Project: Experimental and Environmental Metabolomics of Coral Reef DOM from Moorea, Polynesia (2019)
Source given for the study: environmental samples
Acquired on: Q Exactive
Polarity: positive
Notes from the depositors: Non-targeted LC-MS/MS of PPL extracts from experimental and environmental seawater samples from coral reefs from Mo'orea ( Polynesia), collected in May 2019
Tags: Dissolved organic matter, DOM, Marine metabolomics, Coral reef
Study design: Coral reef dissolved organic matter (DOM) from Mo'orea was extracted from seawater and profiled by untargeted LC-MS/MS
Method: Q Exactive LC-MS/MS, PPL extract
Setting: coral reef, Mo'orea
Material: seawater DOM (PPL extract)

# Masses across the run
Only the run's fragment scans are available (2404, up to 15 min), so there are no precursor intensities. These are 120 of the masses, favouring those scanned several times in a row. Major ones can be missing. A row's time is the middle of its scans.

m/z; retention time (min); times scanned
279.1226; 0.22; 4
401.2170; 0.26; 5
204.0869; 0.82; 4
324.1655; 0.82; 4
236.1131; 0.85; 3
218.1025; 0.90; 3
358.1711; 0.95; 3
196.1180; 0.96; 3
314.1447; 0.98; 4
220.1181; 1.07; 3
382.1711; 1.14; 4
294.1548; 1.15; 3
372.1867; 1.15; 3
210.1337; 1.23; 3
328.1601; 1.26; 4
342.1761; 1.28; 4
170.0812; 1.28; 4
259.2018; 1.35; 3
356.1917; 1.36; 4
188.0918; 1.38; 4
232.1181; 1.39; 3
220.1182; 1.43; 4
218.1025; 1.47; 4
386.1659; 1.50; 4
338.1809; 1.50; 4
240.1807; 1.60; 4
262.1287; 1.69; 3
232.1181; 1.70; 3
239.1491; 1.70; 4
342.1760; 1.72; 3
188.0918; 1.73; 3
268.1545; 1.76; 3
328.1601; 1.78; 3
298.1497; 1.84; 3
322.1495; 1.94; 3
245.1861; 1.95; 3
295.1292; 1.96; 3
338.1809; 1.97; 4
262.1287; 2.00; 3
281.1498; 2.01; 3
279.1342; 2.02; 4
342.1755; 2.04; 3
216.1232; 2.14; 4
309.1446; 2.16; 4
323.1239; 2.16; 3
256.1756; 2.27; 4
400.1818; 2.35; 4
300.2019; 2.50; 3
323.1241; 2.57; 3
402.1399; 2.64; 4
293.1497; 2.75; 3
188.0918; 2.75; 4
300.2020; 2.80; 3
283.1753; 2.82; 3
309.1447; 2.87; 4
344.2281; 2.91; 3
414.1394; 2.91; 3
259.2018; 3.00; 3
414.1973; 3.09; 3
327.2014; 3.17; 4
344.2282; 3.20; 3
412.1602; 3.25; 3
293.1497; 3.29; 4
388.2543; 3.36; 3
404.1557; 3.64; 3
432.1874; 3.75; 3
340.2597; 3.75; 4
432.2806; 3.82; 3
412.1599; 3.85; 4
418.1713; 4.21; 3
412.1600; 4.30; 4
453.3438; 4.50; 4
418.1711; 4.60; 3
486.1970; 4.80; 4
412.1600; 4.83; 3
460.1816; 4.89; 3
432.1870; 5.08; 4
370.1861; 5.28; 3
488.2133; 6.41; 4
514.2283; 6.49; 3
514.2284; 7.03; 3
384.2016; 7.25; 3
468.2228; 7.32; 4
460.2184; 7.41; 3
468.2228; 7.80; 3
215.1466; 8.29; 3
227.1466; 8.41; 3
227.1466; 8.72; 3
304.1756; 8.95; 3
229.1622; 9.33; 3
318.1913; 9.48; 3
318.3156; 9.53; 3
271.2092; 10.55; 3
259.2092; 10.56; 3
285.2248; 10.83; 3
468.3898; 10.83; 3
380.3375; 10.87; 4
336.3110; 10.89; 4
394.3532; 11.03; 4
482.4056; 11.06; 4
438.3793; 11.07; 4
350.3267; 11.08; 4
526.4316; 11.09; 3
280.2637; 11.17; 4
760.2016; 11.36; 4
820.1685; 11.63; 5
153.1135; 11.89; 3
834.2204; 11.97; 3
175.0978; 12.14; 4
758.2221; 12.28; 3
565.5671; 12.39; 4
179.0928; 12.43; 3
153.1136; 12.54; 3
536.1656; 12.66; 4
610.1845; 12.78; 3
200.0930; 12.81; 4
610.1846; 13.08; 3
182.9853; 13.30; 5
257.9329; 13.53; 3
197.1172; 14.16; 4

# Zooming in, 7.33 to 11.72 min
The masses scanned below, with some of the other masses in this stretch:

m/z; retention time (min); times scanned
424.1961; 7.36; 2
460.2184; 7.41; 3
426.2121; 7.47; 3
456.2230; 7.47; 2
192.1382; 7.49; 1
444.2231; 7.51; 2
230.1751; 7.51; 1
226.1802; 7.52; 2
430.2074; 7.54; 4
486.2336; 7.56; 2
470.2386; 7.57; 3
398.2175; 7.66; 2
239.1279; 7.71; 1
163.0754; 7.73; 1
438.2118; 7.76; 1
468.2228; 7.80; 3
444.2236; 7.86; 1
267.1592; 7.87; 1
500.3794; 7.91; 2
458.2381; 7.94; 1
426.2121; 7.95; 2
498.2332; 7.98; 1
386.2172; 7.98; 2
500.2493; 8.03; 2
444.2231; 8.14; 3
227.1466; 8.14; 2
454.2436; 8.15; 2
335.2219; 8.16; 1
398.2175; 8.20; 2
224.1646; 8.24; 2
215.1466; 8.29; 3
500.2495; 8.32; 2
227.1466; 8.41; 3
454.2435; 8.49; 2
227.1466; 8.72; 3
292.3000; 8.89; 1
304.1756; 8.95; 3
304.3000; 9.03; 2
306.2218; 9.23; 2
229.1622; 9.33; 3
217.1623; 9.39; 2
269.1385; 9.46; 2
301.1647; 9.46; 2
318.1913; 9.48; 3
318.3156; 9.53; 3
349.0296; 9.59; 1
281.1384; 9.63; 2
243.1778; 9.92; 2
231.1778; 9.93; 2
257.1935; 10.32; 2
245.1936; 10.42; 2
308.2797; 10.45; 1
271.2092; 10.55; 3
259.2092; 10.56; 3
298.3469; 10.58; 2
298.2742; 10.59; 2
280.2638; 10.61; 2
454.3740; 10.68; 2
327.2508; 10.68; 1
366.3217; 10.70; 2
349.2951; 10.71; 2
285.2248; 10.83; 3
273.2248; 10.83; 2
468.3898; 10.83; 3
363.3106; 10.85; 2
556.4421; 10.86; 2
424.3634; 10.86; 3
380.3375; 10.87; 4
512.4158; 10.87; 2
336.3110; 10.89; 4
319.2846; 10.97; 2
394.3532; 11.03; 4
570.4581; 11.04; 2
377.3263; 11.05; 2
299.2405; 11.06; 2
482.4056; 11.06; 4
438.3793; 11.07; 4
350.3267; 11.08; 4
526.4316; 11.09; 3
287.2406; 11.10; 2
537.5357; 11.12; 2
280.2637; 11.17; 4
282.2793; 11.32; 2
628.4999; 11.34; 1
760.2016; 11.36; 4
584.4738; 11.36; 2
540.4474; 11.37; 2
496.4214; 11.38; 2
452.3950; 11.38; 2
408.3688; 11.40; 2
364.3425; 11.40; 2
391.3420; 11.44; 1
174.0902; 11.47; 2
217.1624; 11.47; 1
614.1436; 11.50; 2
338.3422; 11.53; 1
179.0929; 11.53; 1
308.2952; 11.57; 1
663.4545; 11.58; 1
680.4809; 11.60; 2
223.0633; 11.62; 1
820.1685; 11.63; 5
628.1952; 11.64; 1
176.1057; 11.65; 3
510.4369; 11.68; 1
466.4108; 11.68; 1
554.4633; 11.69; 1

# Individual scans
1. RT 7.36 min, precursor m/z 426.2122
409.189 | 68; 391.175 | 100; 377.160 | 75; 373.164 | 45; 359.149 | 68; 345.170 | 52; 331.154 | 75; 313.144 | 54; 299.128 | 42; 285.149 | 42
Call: C21H32NO8+; most likely C21H28O8 as [M+NH4]+. No structure assigned. Estimated probability 0.98.
Fragment ions:
  285.149: C18H21O3+
  299.128: C18H19O4+
  313.144: C19H21O4+
  331.154: C19H23O5+
  345.170: C20H25O5+
  359.149: C20H23O6+
  373.164: C21H25O6+ (loss of 2 H2O + NH3)
  377.160: C20H25O7+
  391.175: C21H27O7+ (loss of H2O + NH3)

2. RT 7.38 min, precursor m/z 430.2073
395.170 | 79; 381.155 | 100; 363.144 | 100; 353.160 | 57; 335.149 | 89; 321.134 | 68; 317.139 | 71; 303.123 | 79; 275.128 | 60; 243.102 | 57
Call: C20H32NO9+; most likely C20H28O9 as [M+NH4]+. No structure assigned. Estimated probability 0.97.
Fragment ions:
  303.123: C17H19O5+
  317.139: C18H21O5+
  321.134: C17H21O6+
  335.149: C18H23O6+
  353.160: C18H25O7+ (loss of C2H7NO2)
  363.144: C19H23O7+
  381.155: C19H25O8+
  395.170: C20H27O8+ (loss of H2O + NH3)

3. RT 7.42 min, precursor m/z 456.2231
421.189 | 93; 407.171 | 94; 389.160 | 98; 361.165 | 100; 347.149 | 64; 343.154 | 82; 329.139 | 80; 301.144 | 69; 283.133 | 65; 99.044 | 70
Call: C22H34NO9+; most likely C22H30O9 as [M+NH4]+. No structure assigned. Estimated probability 0.96.
Fragment ions:
  99.044: C5H7O2+
  329.139: C19H21O5+
  343.154: C20H23O5+
  347.149: C19H23O6+
  361.165: C20H25O6+
  389.160: C21H25O7+
  407.171: C21H27O8+

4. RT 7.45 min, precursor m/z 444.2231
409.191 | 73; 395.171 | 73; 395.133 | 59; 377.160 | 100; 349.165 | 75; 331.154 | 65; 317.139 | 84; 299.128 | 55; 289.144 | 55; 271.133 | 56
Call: C21H34NO9+; most likely C21H30O9 as [M+NH4]+. No structure assigned. Estimated probability 0.95.
Fragment ions:
  299.128: C18H19O4+
  317.139: C18H21O5+
  331.154: C19H23O5+
  349.165: C19H25O6+
  377.160: C20H25O7+
  395.171: C20H27O8+

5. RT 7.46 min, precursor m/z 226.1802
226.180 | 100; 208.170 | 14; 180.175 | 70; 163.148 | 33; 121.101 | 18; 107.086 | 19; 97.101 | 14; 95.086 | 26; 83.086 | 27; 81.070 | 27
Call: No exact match. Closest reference: Brassylic acid, O=C(O)CCCCCCCCCCCC(=O)O ([M+H-H2O]+ 227.1642), shifted by -0.9840 (+HN -O). Ion formula C13H24NO2+. Suggests O replaced by NH (such as acid to amide). The scaffold is a hypothesis.
Fragment ions:
  81.070: C6H9+ (loss of C7H15NO2)
  83.086: C6H11+ (loss of C7H13NO2)
  95.086: C7H11+ (loss of C6H13NO2)
  97.101: C7H13+ (loss of C6H11NO2)
  107.086: C8H11+ (loss of C5H13NO2)
  121.101: C9H13+ (loss of C4H11NO2)
  163.148: C12H19+ (loss of CH5NO2)
  180.175: C12H22N+ (loss of CH2O2)
  208.170: C13H22NO+ (loss of H2O)
  226.180: C13H24NO2+ precursor

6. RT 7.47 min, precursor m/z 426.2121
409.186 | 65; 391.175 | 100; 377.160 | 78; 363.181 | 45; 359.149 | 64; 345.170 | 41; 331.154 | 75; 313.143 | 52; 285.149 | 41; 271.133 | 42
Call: C21H32NO8+; most likely C21H28O8 as [M+NH4]+. No structure assigned. Estimated probability 0.98.
Fragment ions:
  285.149: C18H21O3+
  313.143: C19H21O4+
  331.154: C19H23O5+
  345.170: C20H25O5+
  359.149: C20H23O6+
  363.181: C20H27O6+ (loss of CH5NO2)
  377.160: C20H25O7+
  391.175: C21H27O7+ (loss of H2O + NH3)
  409.186: C21H29O8+ (loss of NH3)

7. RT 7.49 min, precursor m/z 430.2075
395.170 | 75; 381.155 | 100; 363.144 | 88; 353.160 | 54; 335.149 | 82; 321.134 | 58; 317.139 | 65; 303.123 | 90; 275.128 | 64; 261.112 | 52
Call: C20H32NO9+; most likely C20H28O9 as [M+NH4]+. No structure assigned. Estimated probability 0.97.
Fragment ions:
  303.123: C17H19O5+
  317.139: C18H21O5+
  321.134: C17H21O6+
  335.149: C18H23O6+
  353.160: C18H25O7+ (loss of C2H7NO2)
  363.144: C19H23O7+
  381.155: C19H25O8+
  395.170: C20H27O8+ (loss of H2O + NH3)

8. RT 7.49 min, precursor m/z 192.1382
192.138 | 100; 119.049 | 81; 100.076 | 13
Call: Best structure, with high confidence: DEET, CCN(CC)C(=O)c1cccc(C)c1 (C12H17NO, [M+H]+). Estimated probability 0.94.
Fragment ions:
  100.076: C5H10NO+ from *C(=O)N(CC)CC
  119.049: C8H7O+ from *C(=O)c1cccc(C)c1
  192.138: C12H18NO+ precursor
Possible structures for C12H17NO [M+H]+ (probability):
  94% DEET, CCN(CC)C(=O)c1cccc(C)c1
  6% something else

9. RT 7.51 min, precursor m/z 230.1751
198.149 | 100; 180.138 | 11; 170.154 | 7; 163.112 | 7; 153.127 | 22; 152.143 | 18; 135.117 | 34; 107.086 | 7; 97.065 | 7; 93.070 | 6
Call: C12H24NO3+; most likely C12H23NO3 as [M+H]+. No structure assigned. Estimated probability 1.00. Class: Fatty Acyls.
Fragment ions:
  93.070: C7H9+
  97.065: C6H9O+ (loss of C6H15NO2)
  107.086: C8H11+
  135.117: C10H15+
  152.143: C10H18N+ (loss of C2H6O3)
  153.127: C10H17O+ (loss of C2H7NO2)
  163.112: C11H15O+
  170.154: C10H20NO+ (loss of C2H4O2)
  180.138: C11H18NO+
  198.149: C11H20NO2+ (loss of CH4O)

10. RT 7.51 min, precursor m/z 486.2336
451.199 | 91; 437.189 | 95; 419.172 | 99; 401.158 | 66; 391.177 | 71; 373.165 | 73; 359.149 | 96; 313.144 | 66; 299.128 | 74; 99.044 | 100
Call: C23H36NO10+; most likely C23H32O10 as [M+NH4]+. No structure assigned. Estimated probability 0.92.
Fragment ions:
  99.044: C5H7O2+
  359.149: C20H23O6+
  373.165: C21H25O6+
  391.177: C21H27O7+
  419.172: C22H27O8+

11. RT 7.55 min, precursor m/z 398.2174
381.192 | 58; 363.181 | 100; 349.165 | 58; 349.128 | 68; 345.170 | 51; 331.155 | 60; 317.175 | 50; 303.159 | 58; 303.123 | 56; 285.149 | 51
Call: The ion is C20H32NO7+. Estimated probability 1.00.
Fragment ions:
  285.149: C18H21O3+
  303.123: C17H19O5+
  303.159: C18H23O4+
  317.175: C19H25O4+
  331.155: C19H23O5+
  345.170: C20H25O5+ (loss of 2 H2O + NH3)
  349.165: C19H25O6+
  363.181: C20H27O6+ (loss of H2O + NH3)
  381.192: C20H29O7+ (loss of NH3)

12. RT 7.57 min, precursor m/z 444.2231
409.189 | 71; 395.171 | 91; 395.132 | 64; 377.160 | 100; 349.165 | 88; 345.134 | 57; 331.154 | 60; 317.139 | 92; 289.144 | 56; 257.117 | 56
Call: C21H34NO9+; most likely C21H30O9 as [M+NH4]+. No structure assigned. Estimated probability 0.97.
Fragment ions:
  317.139: C18H21O5+
  331.154: C19H23O5+
  345.134: C19H21O6+
  349.165: C19H25O6+
  377.160: C20H25O7+
  395.171: C20H27O8+

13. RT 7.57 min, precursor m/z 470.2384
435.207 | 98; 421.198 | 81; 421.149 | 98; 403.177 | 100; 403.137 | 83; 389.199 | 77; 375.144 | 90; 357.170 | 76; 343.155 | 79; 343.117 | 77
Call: The ion is C23H36NO9+. Estimated probability 0.99.
Fragment ions:
  343.155: C20H23O5+
  357.170: C21H25O5+
  375.144: C20H23O7+
  403.177: C22H27O7+

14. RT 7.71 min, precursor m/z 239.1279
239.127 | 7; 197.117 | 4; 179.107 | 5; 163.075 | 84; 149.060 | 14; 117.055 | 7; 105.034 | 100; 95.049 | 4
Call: C13H19O4+; most likely C13H18O4 as [M+H]+. No structure assigned. Estimated probability 0.96. Class: Benzene and substituted derivatives.
Fragment ions:
  95.049: C6H7O+ (loss of C7H12O3)
  105.034: C7H5O+ (loss of C6H14O3)
  117.055: C5H9O3+ (loss of C8H10O)
  149.060: C9H9O2+ (loss of C4H10O2)
  163.075: C10H11O2+ (loss of C3H8O2)
  179.107: C11H15O2+ (loss of C2H4O2)
  197.117: C11H17O3+ (loss of C2H2O)
  239.127: C13H19O4+ precursor

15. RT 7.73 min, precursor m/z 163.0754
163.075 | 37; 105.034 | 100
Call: The ion is C10H11O2+. Estimated probability 1.00.
Fragment ions:
  105.034: C7H5O+ (loss of C3H6O)
  163.075: C10H11O2+ precursor

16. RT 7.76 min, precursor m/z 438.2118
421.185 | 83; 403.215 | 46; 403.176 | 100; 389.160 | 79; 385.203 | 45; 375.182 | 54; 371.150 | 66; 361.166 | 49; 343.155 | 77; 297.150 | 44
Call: C22H32NO8+; most likely C22H28O8 as [M+NH4]+. No structure assigned. Estimated probability 0.96.
Fragment ions:
  297.150: C19H21O3+
  343.155: C20H23O5+
  371.150: C21H23O6+
  375.182: C21H27O6+ (loss of CH5NO2)
  389.160: C21H25O7+
  403.176: C22H27O7+ (loss of H2O + NH3)

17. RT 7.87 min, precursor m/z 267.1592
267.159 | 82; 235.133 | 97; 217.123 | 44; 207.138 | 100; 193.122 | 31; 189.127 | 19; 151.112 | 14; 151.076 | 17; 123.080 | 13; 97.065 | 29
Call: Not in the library, but it fragments like Methyl jasmonate (CCC=CCC1C(=O)CCC1CC(=O)OC) offset by +42.0106 = +C2H2O. Ion C15H23O4+, neutral C15H22O4. The formula is firmer than the structure.
Fragment ions:
  97.065: C6H9O+ (loss of C9H14O3)
  123.080: C8H11O+ (loss of C7H12O3)
  151.076: C9H11O2+ (loss of C6H12O2)
  151.112: C10H15O+ (loss of C5H8O3)
  189.127: C13H17O+ (loss of C2H6O3)
  193.122: C12H17O2+ (loss of C3H6O2)
  207.138: C13H19O2+ (loss of C2H4O2)
  217.123: C14H17O2+
  235.133: C14H19O3+ (loss of CH4O)
  267.159: C15H23O4+ precursor

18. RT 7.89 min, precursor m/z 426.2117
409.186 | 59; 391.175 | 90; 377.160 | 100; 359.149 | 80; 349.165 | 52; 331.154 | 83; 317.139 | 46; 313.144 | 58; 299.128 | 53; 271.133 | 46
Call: C21H32NO8+; most likely C21H28O8 as [M+NH4]+. No structure assigned. Estimated probability 0.95.
Fragment ions:
  299.128: C18H19O4+
  313.144: C19H21O4+
  317.139: C18H21O5+
  331.154: C19H23O5+
  349.165: C19H25O6+ (loss of C2H7NO2)
  359.149: C20H23O6+
  377.160: C20H25O7+
  391.175: C21H27O7+ (loss of H2O + NH3)
  409.186: C21H29O8+ (loss of NH3)

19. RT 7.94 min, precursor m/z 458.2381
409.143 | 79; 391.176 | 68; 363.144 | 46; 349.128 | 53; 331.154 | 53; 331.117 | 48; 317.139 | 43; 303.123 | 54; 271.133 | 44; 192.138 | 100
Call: The ion is C22H36NO9+. Estimated probability 0.98.
Fragment ions:
  192.138: C12H18NO+
  331.154: C19H23O5+
  363.144: C19H23O7+
  391.176: C21H27O7+

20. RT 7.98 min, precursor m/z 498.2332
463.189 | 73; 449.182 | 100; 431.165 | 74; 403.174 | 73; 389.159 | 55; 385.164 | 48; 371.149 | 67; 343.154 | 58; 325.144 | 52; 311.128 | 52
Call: The ion is C24H36NO10+. Estimated probability 1.00.
Fragment ions:
  371.149: C21H23O6+
  385.164: C22H25O6+
  389.159: C21H25O7+
  403.174: C22H27O7+
  449.182: C23H29O9+

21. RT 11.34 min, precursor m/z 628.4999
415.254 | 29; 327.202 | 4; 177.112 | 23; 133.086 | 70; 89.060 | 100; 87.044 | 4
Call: [M+NH4]+ of C32H66O10; a weak lead is CCCCCCCCCCCCCCOCCOCCOCCOCCOCCOCCOCCOCCOCCO or something close to it. Estimated probability 0.65. Class: Organooxygen compounds.
Fragment ions:
  87.044: C4H7O2+
  89.060: C4H9O2+
  133.086: C6H13O3+
  177.112: C8H17O4+
  327.202: C14H31O8+
  415.254: C18H39O10+

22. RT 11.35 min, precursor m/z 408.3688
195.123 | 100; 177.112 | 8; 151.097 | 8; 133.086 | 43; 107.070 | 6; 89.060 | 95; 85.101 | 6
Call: [M+NH4]+ of C22H46O5; a weak lead is 2-[2-[2-(2-tetradecoxyethoxy)ethoxy]ethoxy]ethanol, CCCCCCCCCCCCCCOCCOCCOCCOCCO or something close to it. Estimated probability 0.64. Class: Organooxygen compounds.
Fragment ions:
  85.101: C6H13+
  107.070: C4H11O3+
  151.097: C6H15O4+
  195.123: C8H19O5+

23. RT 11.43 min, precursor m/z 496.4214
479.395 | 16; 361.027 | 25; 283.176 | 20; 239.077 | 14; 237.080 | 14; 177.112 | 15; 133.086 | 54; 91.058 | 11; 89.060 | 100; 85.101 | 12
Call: Best ion formula, uncertain: C26H58NO7+. Estimated probability 0.64.
Fragment ions:
  85.101: C6H13+
  283.176: C12H27O7+
  479.395: C26H55O7+ (loss of NH3)
Possible structures for C26H54O7 [M+NH4]+ (probability):
  38% 3,6,9,12,15,18-Hexaoxadotriacontan-1-ol, CCCCCCCCCCCCCCOCCOCCOCCOCCOCCOCCO
  62% something else

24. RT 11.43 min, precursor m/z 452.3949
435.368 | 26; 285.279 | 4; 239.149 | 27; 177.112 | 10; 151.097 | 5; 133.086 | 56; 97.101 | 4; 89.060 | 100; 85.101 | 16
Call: Likely CCCCCCCCCCCCCCOCCOCCOCCOCCOCCO or a close isomer (C24H50O6, [M+NH4]+). Estimated probability 0.73. Class: Organooxygen compounds.
Fragment ions:
  85.101: C6H13+
  97.101: C7H13+
  151.097: C6H15O4+
  239.149: C10H23O6+
  435.368: C24H51O6+ (loss of NH3)

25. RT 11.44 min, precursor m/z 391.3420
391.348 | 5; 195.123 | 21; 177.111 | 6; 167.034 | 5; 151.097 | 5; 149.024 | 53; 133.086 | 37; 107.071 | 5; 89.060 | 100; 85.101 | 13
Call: Appears at about the same time as scan 22, and together they fit one molecule, C22H46O5, as [M+NH4]+ there and [M+H]+ here. Likely 2-[2-[2-(2-tetradecoxyethoxy)ethoxy]ethoxy]ethanol, CCCCCCCCCCCCCCOCCOCCOCCOCCO or a close isomer (C22H46O5, [M+H]+). Estimated probability 0.70. Class: Organooxygen compounds.
Fragment ions:
  85.101: C6H13+
  107.071: C4H11O3+
  151.097: C6H15O4+
  195.123: C8H19O5+ (loss of C14H28)

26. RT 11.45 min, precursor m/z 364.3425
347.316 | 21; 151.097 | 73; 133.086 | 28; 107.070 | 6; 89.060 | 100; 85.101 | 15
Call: [M+NH4]+ of C20H42O4; a weak lead is 2-[2-(2-tetradecoxyethoxy)ethoxy]ethanol, CCCCCCCCCCCCCCOCCOCCOCCO or something close to it. Estimated probability 0.61. Class: Organooxygen compounds.
Fragment ions:
  85.101: C6H13+
  107.070: C4H11O3+
  151.097: C6H15O4+
  347.316: C20H43O4+ (loss of NH3)

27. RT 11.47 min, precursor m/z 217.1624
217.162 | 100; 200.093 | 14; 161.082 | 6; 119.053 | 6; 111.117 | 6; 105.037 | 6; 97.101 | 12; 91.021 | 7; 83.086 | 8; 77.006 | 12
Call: C12H25OS+; most likely C12H24OS as [M+H]+. No structure assigned. Estimated probability 0.91.
Fragment ions:
  77.006: C2H5OS+ (loss of C10H20)
  83.086: C6H11+ (loss of C6H14OS)
  91.021: C3H7OS+ (loss of C9H18)
  97.101: C7H13+ (loss of C5H12OS)
  105.037: C4H9OS+ (loss of C8H16)
  111.117: C8H15+ (loss of C4H10OS)
  119.053: C5H11OS+ (loss of C7H14)
  217.162: C12H25OS+ precursor
Possible structures for C12H24OS [M+H]+ (probability):
  15% CCCCCCCCCCCC=S=O (in silico)
  85% something else

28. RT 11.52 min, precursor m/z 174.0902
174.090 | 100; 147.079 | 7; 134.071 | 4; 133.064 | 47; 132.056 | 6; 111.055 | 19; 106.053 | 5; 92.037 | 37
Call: Precursor loses HCN to 147.079. Low-mass fragments fit 134.071 C7H8N3+, 132.056 C7H6N3+. No formula scored well. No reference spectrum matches.

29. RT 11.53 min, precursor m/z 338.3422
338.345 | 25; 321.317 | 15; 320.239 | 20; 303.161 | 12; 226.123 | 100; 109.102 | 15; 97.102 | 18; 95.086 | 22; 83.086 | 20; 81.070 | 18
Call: The ion is C22H44NO+.

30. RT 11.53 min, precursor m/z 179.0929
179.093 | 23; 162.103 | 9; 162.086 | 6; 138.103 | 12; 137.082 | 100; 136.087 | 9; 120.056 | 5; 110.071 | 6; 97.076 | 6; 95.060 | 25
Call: C8H11N4O+; most likely C8H10N4O as [M+H]+. No structure assigned. Estimated probability 0.82.
Fragment ions:
  95.060: C5H7N2+ (loss of C3H4N2O)
  97.076: C5H9N2+ (loss of C3H2N2O)
  110.071: C5H8N3+ (loss of C3H3NO)
  120.056: C6H6N3+ (loss of C2H5NO)
  136.087: C7H10N3+ (loss of HNCO)
  137.082: C6H9N4+ (loss of C2H2O)
  179.093: C8H11N4O+ precursor

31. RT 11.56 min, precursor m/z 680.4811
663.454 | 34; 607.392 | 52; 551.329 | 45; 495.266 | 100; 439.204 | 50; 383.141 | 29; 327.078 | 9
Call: [M+NH4]+ of C42H63O4P, probably Tris(2,4-di-tert-butylphenyl)phosphate, CC(C)(C)c1ccc(OP(=O)(Oc2ccc(C(C)(C)C)cc2C(C)(C)C)Oc2ccc(C(C)(C)C)cc2C(C)(C)C)c(C(C)(C)C)c1. Estimated probability 0.84. Class: Organic phosphoric acids and derivatives.
Fragment ions:
  327.078: C18H16O4P+
  383.141: C22H24O4P+
  439.204: C26H32O4P+
  495.266: C30H40O4P+ (loss of C12H27N)
  551.329: C34H48O4P+ (loss of C8H19N)
  607.392: C38H56O4P+ (loss of C4H11N)
  663.454: C42H64O4P+ (loss of NH3)
Possible structures for C42H63O4P [M+NH4]+ (probability):
  84% Tris(2,4-di-tert-butylphenyl)phosphate, CC(C)(C)c1ccc(OP(=O)(Oc2ccc(C(C)(C)C)cc2C(C)(C)C)Oc2ccc(C(C)(C)C)cc2C(C)(C)C)c(C(C)(C)C)c1
  16% something else

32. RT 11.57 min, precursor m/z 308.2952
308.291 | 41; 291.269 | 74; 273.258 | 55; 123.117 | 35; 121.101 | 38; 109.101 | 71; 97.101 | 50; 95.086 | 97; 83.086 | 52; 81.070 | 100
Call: A weak lead: FA 20:2 amide, C20H37NO, [M+H]+. Estimated probability 0.50.
Fragment ions:
  81.070: C6H9+
  83.086: C6H11+
  95.086: C7H11+
  97.101: C7H13+
  109.101: C8H13+ (loss of C12H25NO)
  121.101: C9H13+ (loss of C11H25NO)
  123.117: C9H15+ (loss of C11H23NO)
  273.258: C20H33+ (loss of H2O + NH3)
  291.269: C20H35O+ (loss of NH3)

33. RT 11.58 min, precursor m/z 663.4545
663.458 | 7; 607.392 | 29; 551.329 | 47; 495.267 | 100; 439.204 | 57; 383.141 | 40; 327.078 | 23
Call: Elutes with scan 31, and the two masses fit one molecule, C42H63O4P, as [M+NH4]+ there and [M+H]+ here. Putatively Tris(2,4-di-tert-butylphenyl)phosphate (C42H63O4P, [M+H]+): CC(C)(C)c1ccc(OP(=O)(Oc2ccc(C(C)(C)C)cc2C(C)(C)C)Oc2ccc(C(C)(C)C)cc2C(C)(C)C)c(C(C)(C)C)c1.
Fragment ions:
  383.141: C22H24O4P+
  439.204: C26H32O4P+
  495.267: C30H40O4P+ (loss of C12H24)
  551.329: C34H48O4P+ (loss of C8H16)
  607.392: C38H56O4P+ (loss of C4H8)
  663.458: C42H64O4P+ precursor

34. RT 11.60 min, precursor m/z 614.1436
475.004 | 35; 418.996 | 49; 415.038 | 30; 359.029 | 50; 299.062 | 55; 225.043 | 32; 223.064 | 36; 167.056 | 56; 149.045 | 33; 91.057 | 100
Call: Reads as siloxane background ion. Estimated probability 0.95.

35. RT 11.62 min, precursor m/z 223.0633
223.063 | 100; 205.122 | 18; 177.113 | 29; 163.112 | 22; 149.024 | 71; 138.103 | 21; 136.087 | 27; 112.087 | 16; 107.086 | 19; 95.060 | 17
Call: Low-mass fragments fit 136.087 C7H10N3+, 107.086 C8H11+, 95.060 C5H7N2+. No formula scored well. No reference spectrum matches.

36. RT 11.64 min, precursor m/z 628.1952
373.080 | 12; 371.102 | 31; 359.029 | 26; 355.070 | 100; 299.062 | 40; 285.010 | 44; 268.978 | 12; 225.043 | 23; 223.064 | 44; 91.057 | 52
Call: Reads as siloxane background ion. Estimated probability 0.95.

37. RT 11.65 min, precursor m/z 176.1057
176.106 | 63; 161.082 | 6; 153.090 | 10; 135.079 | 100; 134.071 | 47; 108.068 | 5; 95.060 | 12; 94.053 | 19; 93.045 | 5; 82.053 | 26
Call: Low-mass fragments fit 161.082 C8H9N4+, 134.071 C7H8N3+. No formula scored well. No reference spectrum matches.

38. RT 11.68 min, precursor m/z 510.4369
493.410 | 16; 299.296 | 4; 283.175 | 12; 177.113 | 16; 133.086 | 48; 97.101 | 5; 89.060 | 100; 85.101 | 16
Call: [M+NH4]+ of C27H56O7; a weak lead is CCCCCCCCCCCCCCCOCCOCCOCCOCCOCCOCCO or something close to it. Estimated probability 0.50.
Fragment ions:
  85.101: C6H13+
  97.101: C7H13+
  283.175: C12H27O7+
  493.410: C27H57O7+ (loss of NH3)

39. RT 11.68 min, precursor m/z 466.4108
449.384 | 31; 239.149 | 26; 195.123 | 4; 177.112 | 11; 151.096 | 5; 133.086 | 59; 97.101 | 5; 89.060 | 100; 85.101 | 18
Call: [M+NH4]+ of C25H52O6; a weak lead is CCCCCCCCCCCCCCCOCCOCCOCCOCCOCCO or something close to it. Estimated probability 0.54. Class: Organooxygen compounds.
Fragment ions:
  85.101: C6H13+
  97.101: C7H13+
  151.096: C6H15O4+
  195.123: C8H19O5+
  239.149: C10H23O6+
  449.384: C25H53O6+ (loss of NH3)

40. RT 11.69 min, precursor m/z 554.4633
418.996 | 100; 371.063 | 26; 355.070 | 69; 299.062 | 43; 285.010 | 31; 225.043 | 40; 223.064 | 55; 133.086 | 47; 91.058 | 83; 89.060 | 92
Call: The ion is C29H64NO8+. Some main peaks are unassigned, so the spectrum may be mixed.

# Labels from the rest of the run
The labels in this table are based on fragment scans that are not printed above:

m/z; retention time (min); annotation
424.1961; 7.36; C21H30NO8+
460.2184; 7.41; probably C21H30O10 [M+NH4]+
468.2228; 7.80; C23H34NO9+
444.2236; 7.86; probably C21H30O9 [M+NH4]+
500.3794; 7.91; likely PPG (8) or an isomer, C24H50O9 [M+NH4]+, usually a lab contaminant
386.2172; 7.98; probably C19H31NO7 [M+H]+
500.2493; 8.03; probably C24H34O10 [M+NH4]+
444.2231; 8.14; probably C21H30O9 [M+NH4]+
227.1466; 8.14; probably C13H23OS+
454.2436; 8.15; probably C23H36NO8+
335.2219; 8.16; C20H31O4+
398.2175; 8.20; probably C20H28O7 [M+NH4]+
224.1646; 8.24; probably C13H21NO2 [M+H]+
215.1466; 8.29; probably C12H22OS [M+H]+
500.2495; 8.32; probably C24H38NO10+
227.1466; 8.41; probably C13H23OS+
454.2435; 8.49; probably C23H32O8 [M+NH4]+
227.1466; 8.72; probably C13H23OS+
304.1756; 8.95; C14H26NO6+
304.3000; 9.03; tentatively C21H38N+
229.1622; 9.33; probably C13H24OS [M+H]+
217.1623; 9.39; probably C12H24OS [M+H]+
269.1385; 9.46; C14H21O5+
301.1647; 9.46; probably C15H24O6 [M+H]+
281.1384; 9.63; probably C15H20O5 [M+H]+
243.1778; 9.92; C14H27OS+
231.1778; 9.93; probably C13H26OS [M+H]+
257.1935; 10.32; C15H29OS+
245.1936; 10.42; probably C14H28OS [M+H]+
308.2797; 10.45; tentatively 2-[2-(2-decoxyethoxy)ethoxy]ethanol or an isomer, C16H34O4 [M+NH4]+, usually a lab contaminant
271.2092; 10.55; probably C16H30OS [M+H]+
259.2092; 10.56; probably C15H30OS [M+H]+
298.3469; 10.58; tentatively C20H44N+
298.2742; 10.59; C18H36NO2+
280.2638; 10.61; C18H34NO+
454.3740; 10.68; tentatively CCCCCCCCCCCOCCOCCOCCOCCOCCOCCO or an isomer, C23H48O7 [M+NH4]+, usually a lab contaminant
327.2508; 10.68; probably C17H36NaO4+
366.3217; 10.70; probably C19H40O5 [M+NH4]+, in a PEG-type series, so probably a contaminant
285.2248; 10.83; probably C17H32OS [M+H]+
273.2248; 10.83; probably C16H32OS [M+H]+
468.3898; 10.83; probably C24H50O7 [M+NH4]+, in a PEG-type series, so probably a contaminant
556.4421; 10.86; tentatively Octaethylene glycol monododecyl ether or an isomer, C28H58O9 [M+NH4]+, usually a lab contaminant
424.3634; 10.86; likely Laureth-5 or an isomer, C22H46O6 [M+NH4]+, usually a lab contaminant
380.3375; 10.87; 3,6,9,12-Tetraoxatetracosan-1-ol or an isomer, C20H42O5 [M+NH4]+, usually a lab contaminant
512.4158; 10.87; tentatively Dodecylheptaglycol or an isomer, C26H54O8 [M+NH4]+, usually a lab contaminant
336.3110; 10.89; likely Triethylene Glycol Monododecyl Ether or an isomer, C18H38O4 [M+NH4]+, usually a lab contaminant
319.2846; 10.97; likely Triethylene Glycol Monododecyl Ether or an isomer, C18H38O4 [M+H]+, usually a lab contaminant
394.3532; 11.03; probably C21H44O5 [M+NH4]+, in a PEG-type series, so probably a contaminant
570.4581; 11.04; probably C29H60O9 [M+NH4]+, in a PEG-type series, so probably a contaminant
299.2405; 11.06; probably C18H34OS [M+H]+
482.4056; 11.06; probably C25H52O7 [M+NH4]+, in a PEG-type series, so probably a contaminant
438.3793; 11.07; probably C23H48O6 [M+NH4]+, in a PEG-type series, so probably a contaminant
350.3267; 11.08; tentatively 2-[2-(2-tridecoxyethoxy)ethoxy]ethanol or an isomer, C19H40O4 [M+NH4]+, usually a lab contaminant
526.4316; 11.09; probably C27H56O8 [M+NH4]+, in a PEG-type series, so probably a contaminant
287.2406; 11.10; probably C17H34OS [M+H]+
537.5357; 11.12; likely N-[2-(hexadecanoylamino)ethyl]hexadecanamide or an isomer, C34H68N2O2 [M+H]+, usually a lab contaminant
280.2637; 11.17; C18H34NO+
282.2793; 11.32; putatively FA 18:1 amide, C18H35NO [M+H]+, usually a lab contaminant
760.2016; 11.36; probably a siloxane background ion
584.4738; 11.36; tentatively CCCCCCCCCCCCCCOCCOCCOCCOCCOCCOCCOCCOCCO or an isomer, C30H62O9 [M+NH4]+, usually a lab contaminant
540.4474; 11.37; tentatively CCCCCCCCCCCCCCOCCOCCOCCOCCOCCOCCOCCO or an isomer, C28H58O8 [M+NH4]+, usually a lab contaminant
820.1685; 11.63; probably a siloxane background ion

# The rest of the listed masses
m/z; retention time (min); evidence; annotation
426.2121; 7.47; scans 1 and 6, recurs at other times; probably C21H28O8 [M+NH4]+ (perhaps background, or a peak's tail)
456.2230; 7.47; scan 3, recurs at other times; probably C22H30O9 [M+NH4]+ (perhaps background, or a peak's tail)
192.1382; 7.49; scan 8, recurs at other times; DEET, C12H17NO [M+H]+ (perhaps background, or a peak's tail)
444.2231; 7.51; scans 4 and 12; probably C21H30O9 [M+NH4]+
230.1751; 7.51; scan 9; probably C12H23NO3 [M+H]+
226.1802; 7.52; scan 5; C13H24NO2+
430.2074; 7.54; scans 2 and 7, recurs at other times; probably C20H28O9 [M+NH4]+ (perhaps background, or a peak's tail)
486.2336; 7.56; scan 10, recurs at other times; probably C23H32O10 [M+NH4]+ (perhaps background, or a peak's tail)
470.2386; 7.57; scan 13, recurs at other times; C23H36NO9+ (perhaps background, or a peak's tail)
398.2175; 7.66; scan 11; C20H32NO7+
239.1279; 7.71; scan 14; probably C13H18O4 [M+H]+
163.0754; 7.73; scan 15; C10H11O2+
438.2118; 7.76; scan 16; probably C22H28O8 [M+NH4]+
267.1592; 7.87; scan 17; C15H23O4+
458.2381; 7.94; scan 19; C22H36NO9+
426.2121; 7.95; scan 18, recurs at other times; probably C21H28O8 [M+NH4]+ (perhaps background, or a peak's tail)
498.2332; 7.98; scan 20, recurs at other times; C24H36NO10+ (perhaps background, or a peak's tail)
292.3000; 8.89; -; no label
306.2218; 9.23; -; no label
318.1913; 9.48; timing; probably [M+NH4]+ of the molecule that gives 301.1647 (C15H24O6)
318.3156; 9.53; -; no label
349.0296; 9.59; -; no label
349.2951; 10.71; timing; probably [M+H]+ of the molecule that gives 366.3217 (C19H40O5), in a PEG-type series, so probably a contaminant
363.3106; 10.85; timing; probably [M+H]+ of the molecule that gives 380.3375 (3,6,9,12-Tetraoxatetracosan-1-ol or an isomer), usually a lab contaminant
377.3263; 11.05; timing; probably [M+H]+ of the molecule that gives 394.3532 (C21H44O5), in a PEG-type series, so probably a contaminant
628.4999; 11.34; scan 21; tentatively CCCCCCCCCCCCCCOCCOCCOCCOCCOCCOCCOCCOCCOCCO or an isomer, C32H66O10 [M+NH4]+, usually a lab contaminant
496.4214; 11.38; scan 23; tentatively C26H58NO7+, in a PEG-type series, so probably a contaminant
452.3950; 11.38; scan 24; likely CCCCCCCCCCCCCCOCCOCCOCCOCCOCCO or an isomer, C24H50O6 [M+NH4]+, usually a lab contaminant
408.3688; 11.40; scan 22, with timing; probably [M+NH4]+ of the molecule that gives 391.3420 (C22H46O5), usually a lab contaminant
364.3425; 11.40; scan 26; tentatively 2-[2-(2-tetradecoxyethoxy)ethoxy]ethanol or an isomer, C20H42O4 [M+NH4]+, usually a lab contaminant
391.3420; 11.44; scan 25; likely 2-[2-[2-(2-tetradecoxyethoxy)ethoxy]ethoxy]ethanol or an isomer, C22H46O5 [M+H]+, usually a lab contaminant
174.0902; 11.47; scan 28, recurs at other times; no label (perhaps background, or a peak's tail)
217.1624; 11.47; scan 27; probably C12H24OS [M+H]+
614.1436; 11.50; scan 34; probably a siloxane background ion
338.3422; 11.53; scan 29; probably C22H44NO+
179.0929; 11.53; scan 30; probably C8H10N4O [M+H]+
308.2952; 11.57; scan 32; tentatively FA 20:2 amide, C20H37NO [M+H]+
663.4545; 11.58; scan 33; putatively Tris(2,4-di-tert-butylphenyl)phosphate, C42H63O4P [M+H]+, usually a lab contaminant
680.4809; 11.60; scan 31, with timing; probably [M+NH4]+ of the molecule that gives 663.4545 (putatively Tris(2,4-di-tert-butylphenyl)phosphate), usually a lab contaminant
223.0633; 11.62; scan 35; no label
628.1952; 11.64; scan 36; probably a siloxane background ion
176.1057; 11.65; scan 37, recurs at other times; no label (perhaps background, or a peak's tail)
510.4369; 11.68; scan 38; tentatively CCCCCCCCCCCCCCCOCCOCCOCCOCCOCCOCCO or an isomer, C27H56O7 [M+NH4]+, usually a lab contaminant
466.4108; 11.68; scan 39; tentatively CCCCCCCCCCCCCCCOCCOCCOCCOCCOCCO or an isomer, C25H52O6 [M+NH4]+, usually a lab contaminant
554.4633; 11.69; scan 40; probably C29H64NO8+ (the spectrum may be mixed), in a PEG-type series, so probably a contaminant

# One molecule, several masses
- At 9.46 min, 2 masses probably come from one molecule, C15H24O6: 301.1647 [M+H]+ and 318.1913 [M+NH4]+.
- At 10.70 min, 2 masses probably come from one molecule, C19H40O5, in a PEG-type series, so probably a contaminant: 366.3217 [M+NH4]+ and 349.2951 [M+H]+.
- At 10.87 min, 2 masses probably come from one molecule, 3,6,9,12-Tetraoxatetracosan-1-ol or an isomer (C20H42O5), usually a lab contaminant: 380.3375 [M+NH4]+ and 363.3106 [M+H]+.
- At 11.03 min, 2 masses probably come from one molecule, C21H44O5, in a PEG-type series, so probably a contaminant: 394.3532 [M+NH4]+ and 377.3263 [M+H]+.
- At 11.44 min, 2 masses probably come from one molecule, likely 2-[2-[2-(2-tetradecoxyethoxy)ethoxy]ethoxy]ethanol or an isomer (C22H46O5), usually a lab contaminant: 391.3420 [M+H]+ and 408.3688 [M+NH4]+.
- At 11.58 min, 2 masses probably come from one molecule, putatively Tris(2,4-di-tert-butylphenyl)phosphate (C42H63O4P), usually a lab contaminant: 663.4545 [M+H]+ and 680.4809 [M+NH4]+.